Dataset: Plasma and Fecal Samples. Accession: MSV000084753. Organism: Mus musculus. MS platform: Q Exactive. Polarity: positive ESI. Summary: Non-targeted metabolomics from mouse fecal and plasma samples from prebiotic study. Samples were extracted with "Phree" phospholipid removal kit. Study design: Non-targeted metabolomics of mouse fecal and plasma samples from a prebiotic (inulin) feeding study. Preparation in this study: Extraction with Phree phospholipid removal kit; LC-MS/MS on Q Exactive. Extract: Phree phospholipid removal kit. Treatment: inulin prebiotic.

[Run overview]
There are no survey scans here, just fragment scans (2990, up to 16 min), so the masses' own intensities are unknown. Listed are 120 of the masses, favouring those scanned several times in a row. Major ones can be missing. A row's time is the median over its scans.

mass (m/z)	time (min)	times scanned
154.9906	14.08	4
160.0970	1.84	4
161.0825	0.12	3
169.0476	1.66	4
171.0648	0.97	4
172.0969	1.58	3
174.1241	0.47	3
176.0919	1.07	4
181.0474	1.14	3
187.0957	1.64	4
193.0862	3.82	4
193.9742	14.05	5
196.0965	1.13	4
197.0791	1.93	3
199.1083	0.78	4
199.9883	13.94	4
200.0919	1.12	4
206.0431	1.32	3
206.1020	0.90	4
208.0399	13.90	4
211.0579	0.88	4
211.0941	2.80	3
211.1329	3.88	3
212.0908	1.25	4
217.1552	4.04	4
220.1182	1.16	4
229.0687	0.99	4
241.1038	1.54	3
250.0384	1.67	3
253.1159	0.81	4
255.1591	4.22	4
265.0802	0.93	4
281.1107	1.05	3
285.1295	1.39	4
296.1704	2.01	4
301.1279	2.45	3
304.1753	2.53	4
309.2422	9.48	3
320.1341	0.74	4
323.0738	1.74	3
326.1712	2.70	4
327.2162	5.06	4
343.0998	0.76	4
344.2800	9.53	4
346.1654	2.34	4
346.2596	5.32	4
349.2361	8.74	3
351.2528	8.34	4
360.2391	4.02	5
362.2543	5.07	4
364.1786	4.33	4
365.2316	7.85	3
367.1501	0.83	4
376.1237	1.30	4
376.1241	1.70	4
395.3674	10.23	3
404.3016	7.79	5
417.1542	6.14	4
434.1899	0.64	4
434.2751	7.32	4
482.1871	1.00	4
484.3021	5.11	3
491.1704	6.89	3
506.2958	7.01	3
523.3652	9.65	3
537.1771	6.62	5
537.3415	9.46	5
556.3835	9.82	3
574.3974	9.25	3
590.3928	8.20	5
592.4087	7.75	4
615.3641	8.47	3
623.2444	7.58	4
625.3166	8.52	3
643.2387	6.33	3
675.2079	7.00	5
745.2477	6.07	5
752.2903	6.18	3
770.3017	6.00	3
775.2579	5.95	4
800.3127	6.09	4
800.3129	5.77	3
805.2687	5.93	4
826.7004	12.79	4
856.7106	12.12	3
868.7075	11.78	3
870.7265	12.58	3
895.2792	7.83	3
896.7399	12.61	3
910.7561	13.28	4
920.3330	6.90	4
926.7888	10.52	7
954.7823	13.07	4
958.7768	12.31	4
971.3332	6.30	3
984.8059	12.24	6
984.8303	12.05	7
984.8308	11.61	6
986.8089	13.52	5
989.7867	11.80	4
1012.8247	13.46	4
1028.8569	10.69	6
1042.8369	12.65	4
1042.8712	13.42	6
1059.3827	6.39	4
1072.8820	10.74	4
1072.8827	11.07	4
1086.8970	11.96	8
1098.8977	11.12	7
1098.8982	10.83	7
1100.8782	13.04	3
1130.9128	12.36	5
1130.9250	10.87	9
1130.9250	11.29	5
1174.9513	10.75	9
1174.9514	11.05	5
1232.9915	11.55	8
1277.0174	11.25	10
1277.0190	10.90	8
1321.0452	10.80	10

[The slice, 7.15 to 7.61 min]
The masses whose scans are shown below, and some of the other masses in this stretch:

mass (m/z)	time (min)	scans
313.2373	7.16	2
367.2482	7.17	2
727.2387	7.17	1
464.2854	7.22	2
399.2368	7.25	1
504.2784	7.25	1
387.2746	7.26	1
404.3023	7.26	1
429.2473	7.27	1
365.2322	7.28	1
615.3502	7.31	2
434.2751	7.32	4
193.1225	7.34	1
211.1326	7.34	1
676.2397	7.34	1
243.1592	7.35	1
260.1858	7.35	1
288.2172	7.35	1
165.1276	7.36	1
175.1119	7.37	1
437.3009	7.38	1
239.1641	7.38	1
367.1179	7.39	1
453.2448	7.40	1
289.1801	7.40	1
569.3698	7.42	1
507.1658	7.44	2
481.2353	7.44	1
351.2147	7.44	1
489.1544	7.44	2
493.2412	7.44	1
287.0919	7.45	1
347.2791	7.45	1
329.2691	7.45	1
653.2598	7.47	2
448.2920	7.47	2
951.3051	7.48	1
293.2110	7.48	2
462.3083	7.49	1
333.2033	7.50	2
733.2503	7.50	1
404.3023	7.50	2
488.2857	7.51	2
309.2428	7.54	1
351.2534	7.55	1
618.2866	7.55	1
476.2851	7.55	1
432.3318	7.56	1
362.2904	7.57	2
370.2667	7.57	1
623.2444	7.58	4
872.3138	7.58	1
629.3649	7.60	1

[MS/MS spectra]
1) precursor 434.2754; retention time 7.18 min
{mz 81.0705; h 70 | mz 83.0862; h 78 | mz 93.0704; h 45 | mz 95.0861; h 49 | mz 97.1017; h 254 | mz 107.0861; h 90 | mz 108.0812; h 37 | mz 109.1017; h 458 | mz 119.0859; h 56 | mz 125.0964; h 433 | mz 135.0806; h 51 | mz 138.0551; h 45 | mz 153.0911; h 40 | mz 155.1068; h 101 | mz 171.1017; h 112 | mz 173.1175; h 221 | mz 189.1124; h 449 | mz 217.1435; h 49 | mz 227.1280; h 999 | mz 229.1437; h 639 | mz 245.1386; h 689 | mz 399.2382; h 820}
Ion C21H40NO8+, likely [M+NH4]+ of C21H36O8; structure open.
Assigned peaks:
- 399.2382 C21H35O7+ (loss of H2O + NH3)
- 245.1386 C12H21O5+
- 229.1437 C12H21O4+
- 227.1280 C12H19O4+
- 217.1435 C11H21O4+
- 189.1124 C9H17O4+
- 173.1175 C9H17O3+
- 171.1017 C9H15O3+
- 155.1068 C9H15O2+
- 153.0911 C9H13O2+
- 135.0806 C9H11O+
- 125.0964 C8H13O+
- 119.0859 C9H11+
- 109.1017 C8H13+
- 107.0861 C8H11+
- 97.1017 C7H13+
- 95.0861 C7H11+
- 93.0704 C7H9+
- 83.0862 C6H11+
- 81.0705 C6H9+

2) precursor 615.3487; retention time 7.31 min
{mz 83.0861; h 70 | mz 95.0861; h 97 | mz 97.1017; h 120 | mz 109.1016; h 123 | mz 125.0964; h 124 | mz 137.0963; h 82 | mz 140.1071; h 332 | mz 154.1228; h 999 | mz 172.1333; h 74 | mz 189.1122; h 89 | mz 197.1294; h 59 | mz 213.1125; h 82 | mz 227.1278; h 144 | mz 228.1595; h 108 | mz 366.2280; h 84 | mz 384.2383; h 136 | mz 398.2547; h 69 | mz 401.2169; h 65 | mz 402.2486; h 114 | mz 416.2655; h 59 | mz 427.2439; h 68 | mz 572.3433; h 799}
Ion formula probably C30H51N2O11+.
Assigned peaks:
- 572.3433 C29H50NO10+ (loss of HNCO)
- 427.2439 C21H35N2O7+
- 416.2655 C21H38NO7+
- 402.2486 C20H36NO7+
- 401.2169 C20H33O8+
- 398.2547 C21H36NO6+
- 384.2383 C20H34NO6+
- 366.2280 C20H32NO5+
- 228.1595 C12H22NO3+
- 227.1278 C12H19O4+
- 213.1125 C11H17O4+
- 197.1294 C10H17N2O2+
- 189.1122 C9H17O4+
- 172.1333 C9H18NO2+
- 154.1228 C9H16NO+
- 140.1071 C8H14NO+
- 137.0963 C9H13O+
- 125.0964 C8H13O+
- 109.1016 C8H13+
- 97.1017 C7H13+
- 95.0861 C7H11+
- 83.0861 C6H11+

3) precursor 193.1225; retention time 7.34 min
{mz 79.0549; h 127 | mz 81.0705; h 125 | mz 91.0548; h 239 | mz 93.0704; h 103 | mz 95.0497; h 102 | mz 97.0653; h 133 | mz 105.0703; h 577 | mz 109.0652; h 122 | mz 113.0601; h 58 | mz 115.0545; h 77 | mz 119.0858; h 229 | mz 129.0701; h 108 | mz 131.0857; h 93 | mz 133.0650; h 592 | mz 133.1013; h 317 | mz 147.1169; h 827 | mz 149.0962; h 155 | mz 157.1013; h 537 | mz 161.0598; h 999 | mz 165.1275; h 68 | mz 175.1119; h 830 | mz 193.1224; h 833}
The ion is C12H17O2+.
Assigned peaks:
- 193.1224 C12H17O2+ precursor
- 175.1119 C12H15O+ (loss of H2O)
- 165.1275 C11H17O+ (loss of CO)
- 157.1013 C12H13+ (loss of 2 H2O)
- 149.0962 C10H13O+ (loss of C2H4O)
- 147.1169 C11H15+ (loss of CH2O2)
- 133.1013 C10H13+ (loss of C2H4O2)
- 133.0650 C9H9O+ (loss of C3H8O)
- 131.0857 C10H11+ (loss of C2H6O2)
- 129.0701 C10H9+
- 119.0858 C9H11+ (loss of C3H6O2)
- 115.0545 C9H7+
- 113.0601 C6H9O2+ (loss of C6H8)
- 109.0652 C7H9O+ (loss of C5H8O)
- 105.0703 C8H9+ (loss of C4H8O2)
- 97.0653 C6H9O+ (loss of C6H8O)
- 95.0497 C6H7O+ (loss of C6H10O)
- 93.0704 C7H9+
- 91.0548 C7H7+
- 81.0705 C6H9+
- 79.0549 C6H7+

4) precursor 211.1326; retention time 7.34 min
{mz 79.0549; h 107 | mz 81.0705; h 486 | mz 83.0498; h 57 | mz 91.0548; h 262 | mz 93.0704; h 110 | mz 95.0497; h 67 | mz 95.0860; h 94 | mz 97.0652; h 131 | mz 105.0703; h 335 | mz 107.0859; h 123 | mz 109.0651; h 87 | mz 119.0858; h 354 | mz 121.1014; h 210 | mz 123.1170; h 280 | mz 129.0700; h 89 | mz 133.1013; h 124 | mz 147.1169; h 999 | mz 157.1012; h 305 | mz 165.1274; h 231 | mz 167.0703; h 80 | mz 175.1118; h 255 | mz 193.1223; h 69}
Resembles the [M+H]+ spectrum of FA 12:2;O2 (m/z 229.1434); the precursor differs by -H2O. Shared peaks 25, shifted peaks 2. Ion formula C12H19O3+. The link is tentative.
Assigned peaks:
- 193.1223 C12H17O2+ (loss of H2O)
- 175.1118 C12H15O+ (loss of 2 H2O)
- 165.1274 C11H17O+ (loss of CH2O2)
- 157.1012 C12H13+ (loss of 3 H2O)
- 147.1169 C11H15+ (loss of CH2O2 + H2O)
- 133.1013 C10H13+ (loss of C2H6O3)
- 129.0700 C10H9+
- 123.1170 C9H15+ (loss of C3H4O3)
- 121.1014 C9H13+ (loss of C3H6O3)
- 119.0858 C9H11+ (loss of C3H8O3)
- 109.0651 C7H9O+
- 107.0859 C8H11+
- 105.0703 C8H9+
- 97.0652 C6H9O+
- 95.0860 C7H11+
- 95.0497 C6H7O+
- 93.0704 C7H9+
- 91.0548 C7H7+
- 83.0498 C5H7O+
- 81.0705 C6H9+
- 79.0549 C6H7+

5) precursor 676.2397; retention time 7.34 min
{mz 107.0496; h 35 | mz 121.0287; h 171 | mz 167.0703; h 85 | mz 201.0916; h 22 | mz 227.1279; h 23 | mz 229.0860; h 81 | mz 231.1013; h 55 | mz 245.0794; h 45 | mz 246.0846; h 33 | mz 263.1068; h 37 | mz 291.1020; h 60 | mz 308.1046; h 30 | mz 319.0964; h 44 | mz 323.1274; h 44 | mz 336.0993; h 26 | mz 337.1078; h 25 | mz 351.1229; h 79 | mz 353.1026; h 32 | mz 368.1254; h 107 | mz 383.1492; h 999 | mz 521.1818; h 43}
Tentative formulas, best first: C36H38NO12+, score 0.49.

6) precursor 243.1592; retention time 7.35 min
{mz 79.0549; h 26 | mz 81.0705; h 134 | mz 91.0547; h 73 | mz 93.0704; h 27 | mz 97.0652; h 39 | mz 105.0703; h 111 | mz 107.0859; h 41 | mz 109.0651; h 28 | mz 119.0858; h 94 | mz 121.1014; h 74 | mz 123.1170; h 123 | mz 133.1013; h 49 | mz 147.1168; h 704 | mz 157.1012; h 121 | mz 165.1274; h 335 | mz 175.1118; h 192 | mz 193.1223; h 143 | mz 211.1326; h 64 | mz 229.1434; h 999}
The ion is C13H23O4+.
Assigned peaks:
- 229.1434 C12H21O4+ (loss of CH2)
- 211.1326 C12H19O3+ (loss of CH4O)
- 193.1223 C12H17O2+
- 175.1118 C12H15O+
- 165.1274 C11H17O+ (loss of C2H6O3)
- 157.1012 C12H13+
- 147.1168 C11H15+
- 133.1013 C10H13+
- 123.1170 C9H15+
- 121.1014 C9H13+
- 119.0858 C9H11+
- 107.0859 C8H11+
- 105.0703 C8H9+
- 91.0547 C7H7+
- 81.0705 C6H9+

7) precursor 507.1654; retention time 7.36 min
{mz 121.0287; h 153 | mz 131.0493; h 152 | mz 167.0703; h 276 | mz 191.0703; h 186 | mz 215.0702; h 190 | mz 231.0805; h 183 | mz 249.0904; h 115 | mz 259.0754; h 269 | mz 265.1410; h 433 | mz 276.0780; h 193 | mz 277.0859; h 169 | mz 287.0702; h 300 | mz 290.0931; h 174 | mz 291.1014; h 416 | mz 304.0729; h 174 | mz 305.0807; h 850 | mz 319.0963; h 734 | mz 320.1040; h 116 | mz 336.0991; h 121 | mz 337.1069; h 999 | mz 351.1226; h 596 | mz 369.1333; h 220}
Ion C28H27O9+, likely [M+H]+ of C28H26O9; structure open.
Chance of each structure for C28H26O9 [M+H]+:
- COc1cc(C2Oc3c(OC)cc(C=CC=O)cc3C2COC(=O)c2ccc(O)cc2)cc(OC)c1O (in silico) (21%)
- none of these (79%)
Assigned peaks:
- 369.1333 C21H21O6+
- 351.1226 C21H19O5+
- 337.1069 C20H17O5+
- 336.0991 C20H16O5+•
- 320.1040 C20H16O4+•
- 319.0963 C20H15O4+
- 305.0807 C19H13O4+
- 304.0729 C19H12O4+•
- 291.1014 C19H15O3+
- 287.0702 C19H11O3+
- 277.0859 C18H13O3+
- 276.0780 C18H12O3+•
- 259.0754 C18H11O2+
- 231.0805 C17H11O+
- 215.0702 C13H11O3+
- 191.0703 C11H11O3+
- 167.0703 C9H11O3+
- 131.0493 C9H7O+
- 121.0287 C7H5O2+

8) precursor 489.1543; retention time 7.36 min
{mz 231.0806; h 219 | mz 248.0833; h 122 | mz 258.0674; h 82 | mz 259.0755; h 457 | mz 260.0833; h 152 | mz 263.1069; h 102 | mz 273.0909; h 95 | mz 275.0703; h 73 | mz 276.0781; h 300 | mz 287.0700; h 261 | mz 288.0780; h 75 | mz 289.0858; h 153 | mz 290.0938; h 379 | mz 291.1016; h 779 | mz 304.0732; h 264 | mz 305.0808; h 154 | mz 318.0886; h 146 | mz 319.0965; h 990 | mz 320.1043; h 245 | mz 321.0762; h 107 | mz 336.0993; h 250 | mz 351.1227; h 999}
Elutes with scan 7, and together they fit one molecule, C28H26O9, as [M+H]+ there and [M+H-H2O]+ here. So this ion is probably C28H25O8+.
Assigned peaks:
- 351.1227 C21H19O5+
- 336.0993 C20H16O5+•
- 321.0762 C19H13O5+
- 320.1043 C20H16O4+•
- 319.0965 C20H15O4+
- 318.0886 C20H14O4+•
- 305.0808 C19H13O4+
- 304.0732 C19H12O4+•
- 291.1016 C19H15O3+
- 290.0938 C19H14O3+•
- 289.0858 C19H13O3+
- 287.0700 C19H11O3+
- 276.0781 C18H12O3+•
- 275.0703 C18H11O3+
- 273.0909 C19H13O2+
- 263.1069 C18H15O2+
- 260.0833 C18H12O2+•
- 259.0755 C18H11O2+
- 248.0833 C17H12O2+•
- 231.0806 C17H11O+

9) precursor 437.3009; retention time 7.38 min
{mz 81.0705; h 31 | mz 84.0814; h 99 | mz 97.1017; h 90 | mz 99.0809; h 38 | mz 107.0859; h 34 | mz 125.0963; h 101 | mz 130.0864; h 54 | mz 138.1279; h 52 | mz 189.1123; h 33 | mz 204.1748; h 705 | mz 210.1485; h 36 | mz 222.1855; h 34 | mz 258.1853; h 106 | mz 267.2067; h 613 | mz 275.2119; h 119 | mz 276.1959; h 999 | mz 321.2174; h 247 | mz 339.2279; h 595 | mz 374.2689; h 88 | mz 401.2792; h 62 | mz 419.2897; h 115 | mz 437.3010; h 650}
Ion formula probably C24H41N2O5+.
Assigned peaks:
- 437.3010 C24H41N2O5+ precursor
- 401.2792 C24H37N2O3+ (loss of 2 H2O)
- 374.2689 C23H36NO3+ (loss of CH5NO2)
- 339.2279 C18H31N2O4+ (loss of C6H10O)
- 321.2174 C18H29N2O3+
- 276.1959 C17H26NO2+
- 275.2119 C17H27N2O+
- 267.2067 C15H27N2O2+
- 258.1853 C17H24NO+
- 204.1748 C14H22N+
- 138.1279 C9H16N+
- 130.0864 C6H12NO2+
- 125.0963 C8H13O+
- 97.1017 C7H13+
- 84.0814 C5H10N+

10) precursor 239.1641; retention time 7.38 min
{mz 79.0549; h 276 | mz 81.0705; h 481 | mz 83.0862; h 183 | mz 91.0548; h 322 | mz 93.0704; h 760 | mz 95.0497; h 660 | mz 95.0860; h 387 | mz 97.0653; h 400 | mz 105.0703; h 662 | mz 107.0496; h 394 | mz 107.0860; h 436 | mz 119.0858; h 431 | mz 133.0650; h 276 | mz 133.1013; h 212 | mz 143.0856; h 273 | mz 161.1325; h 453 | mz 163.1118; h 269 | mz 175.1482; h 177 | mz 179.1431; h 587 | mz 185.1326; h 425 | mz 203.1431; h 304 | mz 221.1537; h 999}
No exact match. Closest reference: 8-[3-oxo-2-[(E)-pent-2-enyl]cyclopenten-1-yl]octanoic acid, CCC=CCC1=C(CCCCCCCC(=O)O)CCC1=O ([M+H]+ 293.2111), shifted by -54.0470 (-C4H6). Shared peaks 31, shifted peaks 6. So [M+H]+ of C14H22O3. The link is tentative.
Assigned peaks:
- 221.1537 C14H21O2+ (loss of H2O)
- 203.1431 C14H19O+ (loss of 2 H2O)
- 163.1118 C11H15O+ (loss of C3H8O2)
- 143.0856 C11H11+
- 133.1013 C10H13+
- 119.0858 C9H11+
- 107.0860 C8H11+
- 107.0496 C7H7O+
- 105.0703 C8H9+
- 97.0653 C6H9O+
- 95.0860 C7H11+
- 95.0497 C6H7O+
- 93.0704 C7H9+
- 91.0548 C7H7+
- 81.0705 C6H9+
- 79.0549 C6H7+

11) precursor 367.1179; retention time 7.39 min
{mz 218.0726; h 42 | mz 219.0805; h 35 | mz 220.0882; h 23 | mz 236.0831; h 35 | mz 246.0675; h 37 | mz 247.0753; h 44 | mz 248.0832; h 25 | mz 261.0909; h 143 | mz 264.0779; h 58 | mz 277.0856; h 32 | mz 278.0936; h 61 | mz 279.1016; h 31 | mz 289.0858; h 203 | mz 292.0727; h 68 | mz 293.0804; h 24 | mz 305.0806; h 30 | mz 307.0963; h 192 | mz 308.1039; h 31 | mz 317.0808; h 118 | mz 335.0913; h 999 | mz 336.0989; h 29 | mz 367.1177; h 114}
Ion C21H19O6+, likely [M+H]+ of C21H18O6; structure open.
Assigned peaks:
- 367.1177 C21H19O6+ precursor
- 335.0913 C20H15O5+ (loss of CH4O)
- 317.0808 C20H13O4+
- 307.0963 C19H15O4+ (loss of C2H4O2)
- 289.0858 C19H13O3+ (loss of C2H6O3)
- 261.0909 C18H13O2+
- 247.0753 C17H11O2+

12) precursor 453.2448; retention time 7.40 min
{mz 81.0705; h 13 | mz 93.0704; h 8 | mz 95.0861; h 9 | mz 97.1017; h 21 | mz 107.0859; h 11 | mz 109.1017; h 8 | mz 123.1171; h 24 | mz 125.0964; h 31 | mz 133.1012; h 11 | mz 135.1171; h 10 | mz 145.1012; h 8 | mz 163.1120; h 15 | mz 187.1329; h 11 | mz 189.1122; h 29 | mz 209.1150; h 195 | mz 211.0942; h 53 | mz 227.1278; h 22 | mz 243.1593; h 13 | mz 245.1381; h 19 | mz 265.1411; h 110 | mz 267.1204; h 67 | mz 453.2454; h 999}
Ion formula probably C22H38NaO8+.
Assigned peaks:
- 453.2454 C22H38NaO8+ precursor
- 267.1204 C12H20NaO5+
- 265.1411 C13H22NaO4+
- 245.1381 C12H21O5+
- 243.1593 C13H23O4+
- 227.1278 C12H19O4+
- 211.0942 C9H16NaO4+
- 209.1150 C10H18NaO3+
- 189.1122 C9H17O4+
- 187.1329 C10H19O3+
- 163.1120 C11H15O+
- 135.1171 C10H15+
- 133.1012 C10H13+
- 125.0964 C8H13O+
- 123.1171 C9H15+
- 109.1017 C8H13+
- 107.0859 C8H11+
- 97.1017 C7H13+
- 95.0861 C7H11+
- 93.0704 C7H9+
- 81.0705 C6H9+

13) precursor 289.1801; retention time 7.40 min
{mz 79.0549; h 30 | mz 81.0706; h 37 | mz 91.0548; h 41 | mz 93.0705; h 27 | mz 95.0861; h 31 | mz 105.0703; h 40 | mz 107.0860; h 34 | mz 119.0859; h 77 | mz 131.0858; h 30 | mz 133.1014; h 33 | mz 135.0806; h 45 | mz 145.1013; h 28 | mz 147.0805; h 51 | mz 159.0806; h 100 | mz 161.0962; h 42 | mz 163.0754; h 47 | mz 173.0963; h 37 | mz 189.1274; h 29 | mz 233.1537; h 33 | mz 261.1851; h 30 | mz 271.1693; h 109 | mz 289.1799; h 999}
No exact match. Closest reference: FA 18:4;O ([M+H-H2O]+ 275.2006), shifted by +13.9793 (+O -H2). (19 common, 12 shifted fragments) That gives C18H25O3+. Treat the relationship as a lead only.
Assigned peaks:
- 289.1799 C18H25O3+ precursor
- 271.1693 C18H23O2+ (loss of H2O)
- 233.1537 C15H21O2+ (loss of C3H4O)
- 173.0963 C12H13O+
- 163.0754 C10H11O2+
- 161.0962 C11H13O+
- 159.0806 C11H11O+
- 147.0805 C10H11O+
- 145.1013 C11H13+
- 135.0806 C9H11O+
- 133.1014 C10H13+
- 131.0858 C10H11+
- 119.0859 C9H11+
- 107.0860 C8H11+
- 105.0703 C8H9+
- 95.0861 C7H11+
- 93.0705 C7H9+
- 91.0548 C7H7+
- 81.0706 C6H9+
- 79.0549 C6H7+

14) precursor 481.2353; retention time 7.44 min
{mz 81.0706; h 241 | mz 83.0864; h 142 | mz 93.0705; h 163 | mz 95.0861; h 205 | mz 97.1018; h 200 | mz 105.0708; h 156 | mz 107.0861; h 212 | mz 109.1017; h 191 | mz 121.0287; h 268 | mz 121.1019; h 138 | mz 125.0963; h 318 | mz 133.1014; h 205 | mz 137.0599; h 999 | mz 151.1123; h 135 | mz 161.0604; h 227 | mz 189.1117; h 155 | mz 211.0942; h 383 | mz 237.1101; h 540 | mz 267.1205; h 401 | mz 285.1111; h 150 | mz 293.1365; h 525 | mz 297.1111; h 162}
Low-mass fragments fit 151.1123 C10H15O+, 133.1014 C10H13+, 125.0963 C8H13O+, 121.1019 C9H13+, 109.1017 C8H13+, 107.0861 C8H11+, 97.1018 C7H13+, 95.0861 C7H11+, 93.0705 C7H9+, 81.0706 C6H9+.

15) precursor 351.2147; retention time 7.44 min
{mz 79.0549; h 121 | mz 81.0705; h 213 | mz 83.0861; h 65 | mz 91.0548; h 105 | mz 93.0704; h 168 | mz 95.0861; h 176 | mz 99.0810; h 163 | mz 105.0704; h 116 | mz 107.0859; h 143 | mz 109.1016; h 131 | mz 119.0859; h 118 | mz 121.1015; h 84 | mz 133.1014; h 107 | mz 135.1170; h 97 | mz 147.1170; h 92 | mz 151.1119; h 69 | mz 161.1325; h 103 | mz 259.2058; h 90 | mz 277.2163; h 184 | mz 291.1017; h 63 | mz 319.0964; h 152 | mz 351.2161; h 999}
Ion formula probably C18H32NaO5+. This ion alone may not settle the call.
Assigned peaks:
- 351.2161 C18H32NaO5+ precursor
- 277.2163 C18H29O2+
- 259.2058 C18H27O+
- 161.1325 C12H17+
- 151.1119 C10H15O+
- 147.1170 C11H15+
- 135.1170 C10H15+
- 133.1014 C10H13+
- 121.1015 C9H13+
- 119.0859 C9H11+
- 109.1016 C8H13+
- 107.0859 C8H11+
- 105.0704 C8H9+
- 99.0810 C6H11O+
- 95.0861 C7H11+
- 93.0704 C7H9+
- 91.0548 C7H7+
- 83.0861 C6H11+
- 81.0705 C6H9+
- 79.0549 C6H7+

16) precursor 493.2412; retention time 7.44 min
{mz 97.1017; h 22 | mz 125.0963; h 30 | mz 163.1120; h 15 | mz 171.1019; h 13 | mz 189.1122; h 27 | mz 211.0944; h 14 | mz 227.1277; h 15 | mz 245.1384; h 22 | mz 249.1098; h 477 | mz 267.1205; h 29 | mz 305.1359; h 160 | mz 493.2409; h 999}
Ion C24H38NaO9+, likely [M+Na]+ of C24H38O9; structure open.
Assigned peaks:
- 493.2409 C24H38NaO9+ precursor
- 305.1359 C15H22NaO5+
- 267.1205 C12H20NaO5+
- 249.1098 C12H18NaO4+
- 245.1384 C12H21O5+
- 189.1122 C9H17O4+
- 125.0963 C8H13O+
- 97.1017 C7H13+

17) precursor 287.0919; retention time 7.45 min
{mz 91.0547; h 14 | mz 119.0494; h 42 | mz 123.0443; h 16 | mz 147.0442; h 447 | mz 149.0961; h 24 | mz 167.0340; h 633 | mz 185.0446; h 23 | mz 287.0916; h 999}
Likely Sakuranetin, COc1cc(O)c2c(c1)OC(c1ccc(O)cc1)CC2=O (C16H14O5, [M+H]+). Class: Flavonoids.
Chance of each structure for C16H14O5 [M+H]+:
- Sakuranetin, COc1cc(O)c2c(c1)OC(c1ccc(O)cc1)CC2=O (74%)
- none of these (26%)
Assigned peaks:
- 287.0916 C16H15O5+ precursor
- 167.0340 C8H7O4+
- 147.0442 C9H7O2+
- 119.0494 C8H7O+

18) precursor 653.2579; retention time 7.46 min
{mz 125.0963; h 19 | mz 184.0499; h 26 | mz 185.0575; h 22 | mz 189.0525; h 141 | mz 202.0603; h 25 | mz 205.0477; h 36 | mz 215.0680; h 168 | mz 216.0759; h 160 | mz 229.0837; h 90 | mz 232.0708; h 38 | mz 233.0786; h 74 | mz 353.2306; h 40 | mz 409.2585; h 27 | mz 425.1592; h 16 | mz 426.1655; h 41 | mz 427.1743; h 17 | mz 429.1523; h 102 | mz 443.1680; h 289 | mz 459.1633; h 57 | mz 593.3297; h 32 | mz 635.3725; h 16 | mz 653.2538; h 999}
Tentative formulas, best first: C33H42NaO12+, score 0.19. Low-mass fragments fit 125.0963 C8H13O+.

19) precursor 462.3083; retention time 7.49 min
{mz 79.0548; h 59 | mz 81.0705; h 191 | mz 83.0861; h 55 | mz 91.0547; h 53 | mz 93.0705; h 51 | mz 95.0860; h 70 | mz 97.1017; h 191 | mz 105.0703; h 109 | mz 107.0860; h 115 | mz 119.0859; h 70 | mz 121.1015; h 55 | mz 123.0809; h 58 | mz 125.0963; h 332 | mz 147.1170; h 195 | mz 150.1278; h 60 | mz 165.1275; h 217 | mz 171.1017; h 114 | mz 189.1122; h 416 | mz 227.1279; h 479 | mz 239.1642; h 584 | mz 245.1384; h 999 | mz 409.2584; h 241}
Ion formula probably C23H44NO8+.
Assigned peaks:
- 409.2584 C23H37O6+ (loss of 2 H2O + NH3)
- 245.1384 C12H21O5+
- 239.1642 C14H23O3+
- 227.1279 C12H19O4+
- 189.1122 C9H17O4+
- 171.1017 C9H15O3+
- 165.1275 C11H17O+
- 150.1278 C10H16N+
- 147.1170 C11H15+
- 125.0963 C8H13O+
- 123.0809 C8H11O+
- 121.1015 C9H13+
- 119.0859 C9H11+
- 107.0860 C8H11+
- 105.0703 C8H9+
- 97.1017 C7H13+
- 95.0860 C7H11+
- 93.0705 C7H9+
- 91.0547 C7H7+
- 83.0861 C6H11+
- 81.0705 C6H9+
- 79.0548 C6H7+

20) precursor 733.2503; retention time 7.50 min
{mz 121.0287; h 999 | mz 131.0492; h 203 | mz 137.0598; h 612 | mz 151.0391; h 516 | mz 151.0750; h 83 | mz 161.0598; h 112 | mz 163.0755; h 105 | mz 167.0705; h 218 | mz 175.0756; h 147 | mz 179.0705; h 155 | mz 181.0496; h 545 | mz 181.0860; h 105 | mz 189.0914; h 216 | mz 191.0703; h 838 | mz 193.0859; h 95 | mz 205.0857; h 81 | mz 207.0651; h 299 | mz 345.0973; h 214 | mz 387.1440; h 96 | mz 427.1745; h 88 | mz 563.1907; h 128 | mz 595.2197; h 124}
Tentative formulas, best first: C39H41O14+, score 0.57; C27H45N2O21+, score 0.32. If right, neutral C39H40O14, [M+H]+. If C39H41O14+: fragments: 595.2197 C32H35O11+, 563.1907 C31H31O10+, 427.1745 C24H27O7+, 387.1440 C21H23O7+, 345.0973 C18H17O7+, 207.0651 C11H11O4+, 205.0857 C12H13O3+, 193.0859 C11H13O3+, 191.0703 C11H11O3+, 189.0914 C12H13O2+, 181.0860 C10H13O3+, 181.0496 C9H9O4+, 179.0705 C10H11O3+, 175.0756 C11H11O2+, 167.0705 C9H11O3+, 163.0755 C10H11O2+, 161.0598 C10H9O2+, 151.0750 C9H11O2+, 151.0391 C8H7O3+, 137.0598 C8H9O2+, 131.0492 C9H7O+, 121.0287 C7H5O2+.

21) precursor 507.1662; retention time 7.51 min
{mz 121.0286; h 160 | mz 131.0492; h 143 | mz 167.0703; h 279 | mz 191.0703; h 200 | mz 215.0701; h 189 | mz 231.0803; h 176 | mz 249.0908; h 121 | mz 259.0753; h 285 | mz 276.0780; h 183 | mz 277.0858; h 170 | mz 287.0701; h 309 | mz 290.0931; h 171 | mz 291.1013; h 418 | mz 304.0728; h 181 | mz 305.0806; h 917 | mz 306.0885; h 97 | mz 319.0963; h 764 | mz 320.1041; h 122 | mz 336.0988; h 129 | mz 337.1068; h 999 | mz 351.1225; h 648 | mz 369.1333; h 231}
Ion C28H27O9+, likely [M+H]+ of C28H26O9; structure open.
Chance of each structure for C28H26O9 [M+H]+:
- COc1cc(C2Oc3c(OC)cc(C=CC=O)cc3C2COC(=O)c2ccc(O)cc2)cc(OC)c1O (in silico) (21%)
- none of these (79%)
Assigned peaks:
- 369.1333 C21H21O6+
- 351.1225 C21H19O5+
- 337.1068 C20H17O5+
- 336.0988 C20H16O5+•
- 320.1041 C20H16O4+•
- 319.0963 C20H15O4+
- 305.0806 C19H13O4+
- 304.0728 C19H12O4+•
- 291.1013 C19H15O3+
- 287.0701 C19H11O3+
- 277.0858 C18H13O3+
- 276.0780 C18H12O3+•
- 259.0753 C18H11O2+
- 249.0908 C17H13O2+
- 231.0803 C17H11O+
- 215.0701 C13H11O3+
- 191.0703 C11H11O3+
- 167.0703 C9H11O3+
- 131.0492 C9H7O+
- 121.0286 C7H5O2+

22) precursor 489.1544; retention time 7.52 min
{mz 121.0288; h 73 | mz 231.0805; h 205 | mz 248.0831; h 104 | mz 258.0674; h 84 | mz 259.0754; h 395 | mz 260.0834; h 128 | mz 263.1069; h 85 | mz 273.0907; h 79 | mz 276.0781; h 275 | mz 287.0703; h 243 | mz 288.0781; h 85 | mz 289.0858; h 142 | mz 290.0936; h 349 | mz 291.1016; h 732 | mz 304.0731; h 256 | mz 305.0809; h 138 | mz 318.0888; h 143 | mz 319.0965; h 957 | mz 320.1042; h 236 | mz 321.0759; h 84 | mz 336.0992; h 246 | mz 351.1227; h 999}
Appears at about the same time as scan 7, and together they fit one molecule, C28H26O9, as [M+H]+ there and [M+H-H2O]+ here. So this ion is probably C28H25O8+.
Assigned peaks:
- 351.1227 C21H19O5+
- 336.0992 C20H16O5+•
- 321.0759 C19H13O5+
- 320.1042 C20H16O4+•
- 319.0965 C20H15O4+
- 318.0888 C20H14O4+•
- 305.0809 C19H13O4+
- 304.0731 C19H12O4+•
- 291.1016 C19H15O3+
- 290.0936 C19H14O3+•
- 289.0858 C19H13O3+
- 287.0703 C19H11O3+
- 276.0781 C18H12O3+•
- 273.0907 C19H13O2+
- 263.1069 C18H15O2+
- 260.0834 C18H12O2+•
- 259.0754 C18H11O2+
- 248.0831 C17H12O2+•
- 231.0805 C17H11O+
- 121.0288 C7H5O2+

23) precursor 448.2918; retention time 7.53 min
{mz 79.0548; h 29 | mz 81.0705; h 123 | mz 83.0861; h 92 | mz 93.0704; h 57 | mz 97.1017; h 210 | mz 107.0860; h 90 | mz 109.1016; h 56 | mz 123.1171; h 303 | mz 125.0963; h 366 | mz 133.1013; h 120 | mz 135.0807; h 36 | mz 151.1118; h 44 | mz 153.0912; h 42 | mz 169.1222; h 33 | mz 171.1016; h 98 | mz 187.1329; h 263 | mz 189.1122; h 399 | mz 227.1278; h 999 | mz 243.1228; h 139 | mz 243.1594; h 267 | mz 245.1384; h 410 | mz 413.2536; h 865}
Ion formula probably C22H42NO8+.
Assigned peaks:
- 413.2536 C22H37O7+ (loss of H2O + NH3)
- 245.1384 C12H21O5+
- 243.1594 C13H23O4+
- 243.1228 C12H19O5+
- 227.1278 C12H19O4+
- 189.1122 C9H17O4+
- 187.1329 C10H19O3+
- 171.1016 C9H15O3+
- 153.0912 C9H13O2+
- 151.1118 C10H15O+
- 133.1013 C10H13+
- 125.0963 C8H13O+
- 123.1171 C9H15+
- 109.1016 C8H13+
- 107.0860 C8H11+
- 97.1017 C7H13+
- 93.0704 C7H9+
- 83.0861 C6H11+
- 81.0705 C6H9+

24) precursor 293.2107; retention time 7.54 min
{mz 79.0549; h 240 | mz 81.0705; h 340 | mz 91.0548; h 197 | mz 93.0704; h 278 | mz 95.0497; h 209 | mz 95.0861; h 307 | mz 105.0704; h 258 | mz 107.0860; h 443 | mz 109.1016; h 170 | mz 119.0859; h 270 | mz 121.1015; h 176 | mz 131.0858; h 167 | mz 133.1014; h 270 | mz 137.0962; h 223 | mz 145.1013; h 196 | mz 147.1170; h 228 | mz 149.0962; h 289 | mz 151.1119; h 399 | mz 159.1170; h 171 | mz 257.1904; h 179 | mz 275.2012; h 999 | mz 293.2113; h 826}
Tentatively the lipid FA 18:4;O (C18H28O3, [M+H]+).
Assigned peaks:
- 293.2113 C18H29O3+ precursor
- 275.2012 C18H27O2+ (loss of H2O)
- 257.1904 C18H25O+ (loss of 2 H2O)
- 159.1170 C12H15+
- 151.1119 C10H15O+
- 149.0962 C10H13O+
- 147.1170 C11H15+
- 145.1013 C11H13+
- 137.0962 C9H13O+
- 133.1014 C10H13+
- 131.0858 C10H11+
- 121.1015 C9H13+
- 119.0859 C9H11+
- 109.1016 C8H13+
- 107.0860 C8H11+
- 105.0704 C8H9+
- 95.0861 C7H11+
- 95.0497 C6H7O+
- 93.0704 C7H9+
- 91.0548 C7H7+
- 81.0705 C6H9+
- 79.0549 C6H7+

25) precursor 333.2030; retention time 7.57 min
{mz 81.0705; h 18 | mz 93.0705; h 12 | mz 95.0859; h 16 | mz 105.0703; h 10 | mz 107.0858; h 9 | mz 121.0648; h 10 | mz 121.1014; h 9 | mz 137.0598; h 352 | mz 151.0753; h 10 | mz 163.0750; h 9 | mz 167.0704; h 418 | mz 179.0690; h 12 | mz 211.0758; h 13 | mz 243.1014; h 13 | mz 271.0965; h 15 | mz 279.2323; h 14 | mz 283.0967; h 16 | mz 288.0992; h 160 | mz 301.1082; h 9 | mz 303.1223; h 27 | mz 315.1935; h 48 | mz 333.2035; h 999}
Ion C18H30NaO4+, likely [M+Na]+ of C18H30O4; structure open.
Assigned peaks:
- 333.2035 C18H30NaO4+ precursor
- 315.1935 C18H28NaO3+ (loss of H2O)
- 167.0704 C9H11O3+
- 137.0598 C8H9O2+
- 81.0705 C6H9+

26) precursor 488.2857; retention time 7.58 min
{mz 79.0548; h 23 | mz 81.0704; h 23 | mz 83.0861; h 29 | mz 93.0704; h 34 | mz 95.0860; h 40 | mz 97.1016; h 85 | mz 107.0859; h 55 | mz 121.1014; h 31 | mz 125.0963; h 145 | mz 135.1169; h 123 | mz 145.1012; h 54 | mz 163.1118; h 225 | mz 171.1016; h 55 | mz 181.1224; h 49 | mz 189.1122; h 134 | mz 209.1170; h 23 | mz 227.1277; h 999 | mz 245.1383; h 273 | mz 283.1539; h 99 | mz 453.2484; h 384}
Elutes with scan 16, and together they fit one molecule, C24H38O9, as [M+Na]+ there and [M+NH4]+ here. Going by this scan only: Tentative formulas, best first: C24H42NO9+, score 0.84. If right, neutral C24H38O9, [M+NH4]+. If C24H42NO9+: peaks explained: 453.2484 C24H37O8+, 283.1539 C15H23O5+, 245.1383 C12H21O5+, 227.1277 C12H19O4+, 189.1122 C9H17O4+, 181.1224 C11H17O2+, 171.1016 C9H15O3+, 163.1118 C11H15O+, 145.1012 C11H13+, 135.1169 C10H15+, 125.0963 C8H13O+, 107.0859 C8H11+, 97.1016 C7H13+. Precursor loses H2O + NH3 to 453.2484.

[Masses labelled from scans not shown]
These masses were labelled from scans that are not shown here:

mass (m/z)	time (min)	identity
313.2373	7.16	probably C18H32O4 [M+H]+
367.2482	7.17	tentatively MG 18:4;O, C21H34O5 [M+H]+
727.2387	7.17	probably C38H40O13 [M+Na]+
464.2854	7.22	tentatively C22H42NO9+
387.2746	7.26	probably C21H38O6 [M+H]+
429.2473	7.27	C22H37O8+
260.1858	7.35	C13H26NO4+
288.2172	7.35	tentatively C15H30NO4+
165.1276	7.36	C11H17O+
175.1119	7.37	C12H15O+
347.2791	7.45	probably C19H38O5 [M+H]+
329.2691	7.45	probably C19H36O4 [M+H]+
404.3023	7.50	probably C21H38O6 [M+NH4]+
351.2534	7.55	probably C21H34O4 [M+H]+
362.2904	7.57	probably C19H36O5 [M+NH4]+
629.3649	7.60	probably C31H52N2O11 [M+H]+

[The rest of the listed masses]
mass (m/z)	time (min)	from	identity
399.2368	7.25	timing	probably [M+H-H2O]+ of the molecule that gives 434.2751 (C21H36O8)
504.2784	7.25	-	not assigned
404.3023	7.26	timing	probably [M+NH4]+ of the molecule that gives 387.2746 (C21H38O6)
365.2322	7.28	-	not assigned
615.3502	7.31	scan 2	tentatively C30H51N2O11+
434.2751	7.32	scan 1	probably C21H36O8 [M+NH4]+
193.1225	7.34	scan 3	C12H17O2+
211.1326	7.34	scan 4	C12H19O3+
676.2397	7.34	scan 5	not assigned
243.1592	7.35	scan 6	C13H23O4+
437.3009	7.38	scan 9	tentatively C24H41N2O5+
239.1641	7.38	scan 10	probably C14H22O3 [M+H]+
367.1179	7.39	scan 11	probably C21H18O6 [M+H]+
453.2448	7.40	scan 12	tentatively C22H38NaO8+
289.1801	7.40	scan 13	C18H25O3+
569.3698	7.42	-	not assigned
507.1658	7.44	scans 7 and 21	probably C28H26O9 [M+H]+
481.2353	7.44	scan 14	not assigned
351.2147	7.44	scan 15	tentatively C18H32NaO5+
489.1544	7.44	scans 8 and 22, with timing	probably [M+H-H2O]+ of the molecule that gives 507.1658 (C28H26O9)
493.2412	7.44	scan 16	probably C24H38O9 [M+Na]+
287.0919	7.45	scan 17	likely Sakuranetin, C16H14O5 [M+H]+
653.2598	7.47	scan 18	not assigned
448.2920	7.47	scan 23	tentatively C22H42NO8+
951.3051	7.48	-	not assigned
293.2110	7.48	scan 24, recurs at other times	tentatively FA 18:4;O, C18H28O3 [M+H]+ (perhaps background, or a peak's tail)
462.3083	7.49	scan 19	tentatively C23H44NO8+
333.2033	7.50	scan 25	probably C18H30O4 [M+Na]+
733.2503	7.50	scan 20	not assigned
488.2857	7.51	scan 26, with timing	probably [M+NH4]+ of the molecule that gives 493.2412 (C24H38O9)
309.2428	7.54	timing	probably [M+H-2H2O]+ of the molecule that gives 362.2904 (C19H36O5)
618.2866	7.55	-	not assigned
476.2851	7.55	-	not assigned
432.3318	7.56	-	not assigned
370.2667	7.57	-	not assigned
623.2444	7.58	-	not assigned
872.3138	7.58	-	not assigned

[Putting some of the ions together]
- At 7.26 min, 2 masses probably come from one molecule, C21H38O6: 387.2746 [M+H]+ and 404.3023 [M+NH4]+.
- At 7.32 min, 2 masses probably come from one molecule, C21H36O8: 434.2751 [M+NH4]+ and 399.2368 [M+H-H2O]+.
- At 7.44 min, 2 masses probably come from one molecule, C28H26O9: 507.1658 [M+H]+ and 489.1544 [M+H-H2O]+.
- At 7.44 min, 2 masses probably come from one molecule, C24H38O9: 493.2412 [M+Na]+ and 488.2857 [M+NH4]+.
- At 7.57 min, 2 masses probably come from one molecule, C19H36O5: 362.2904 [M+NH4]+ and 309.2428 [M+H-2H2O]+.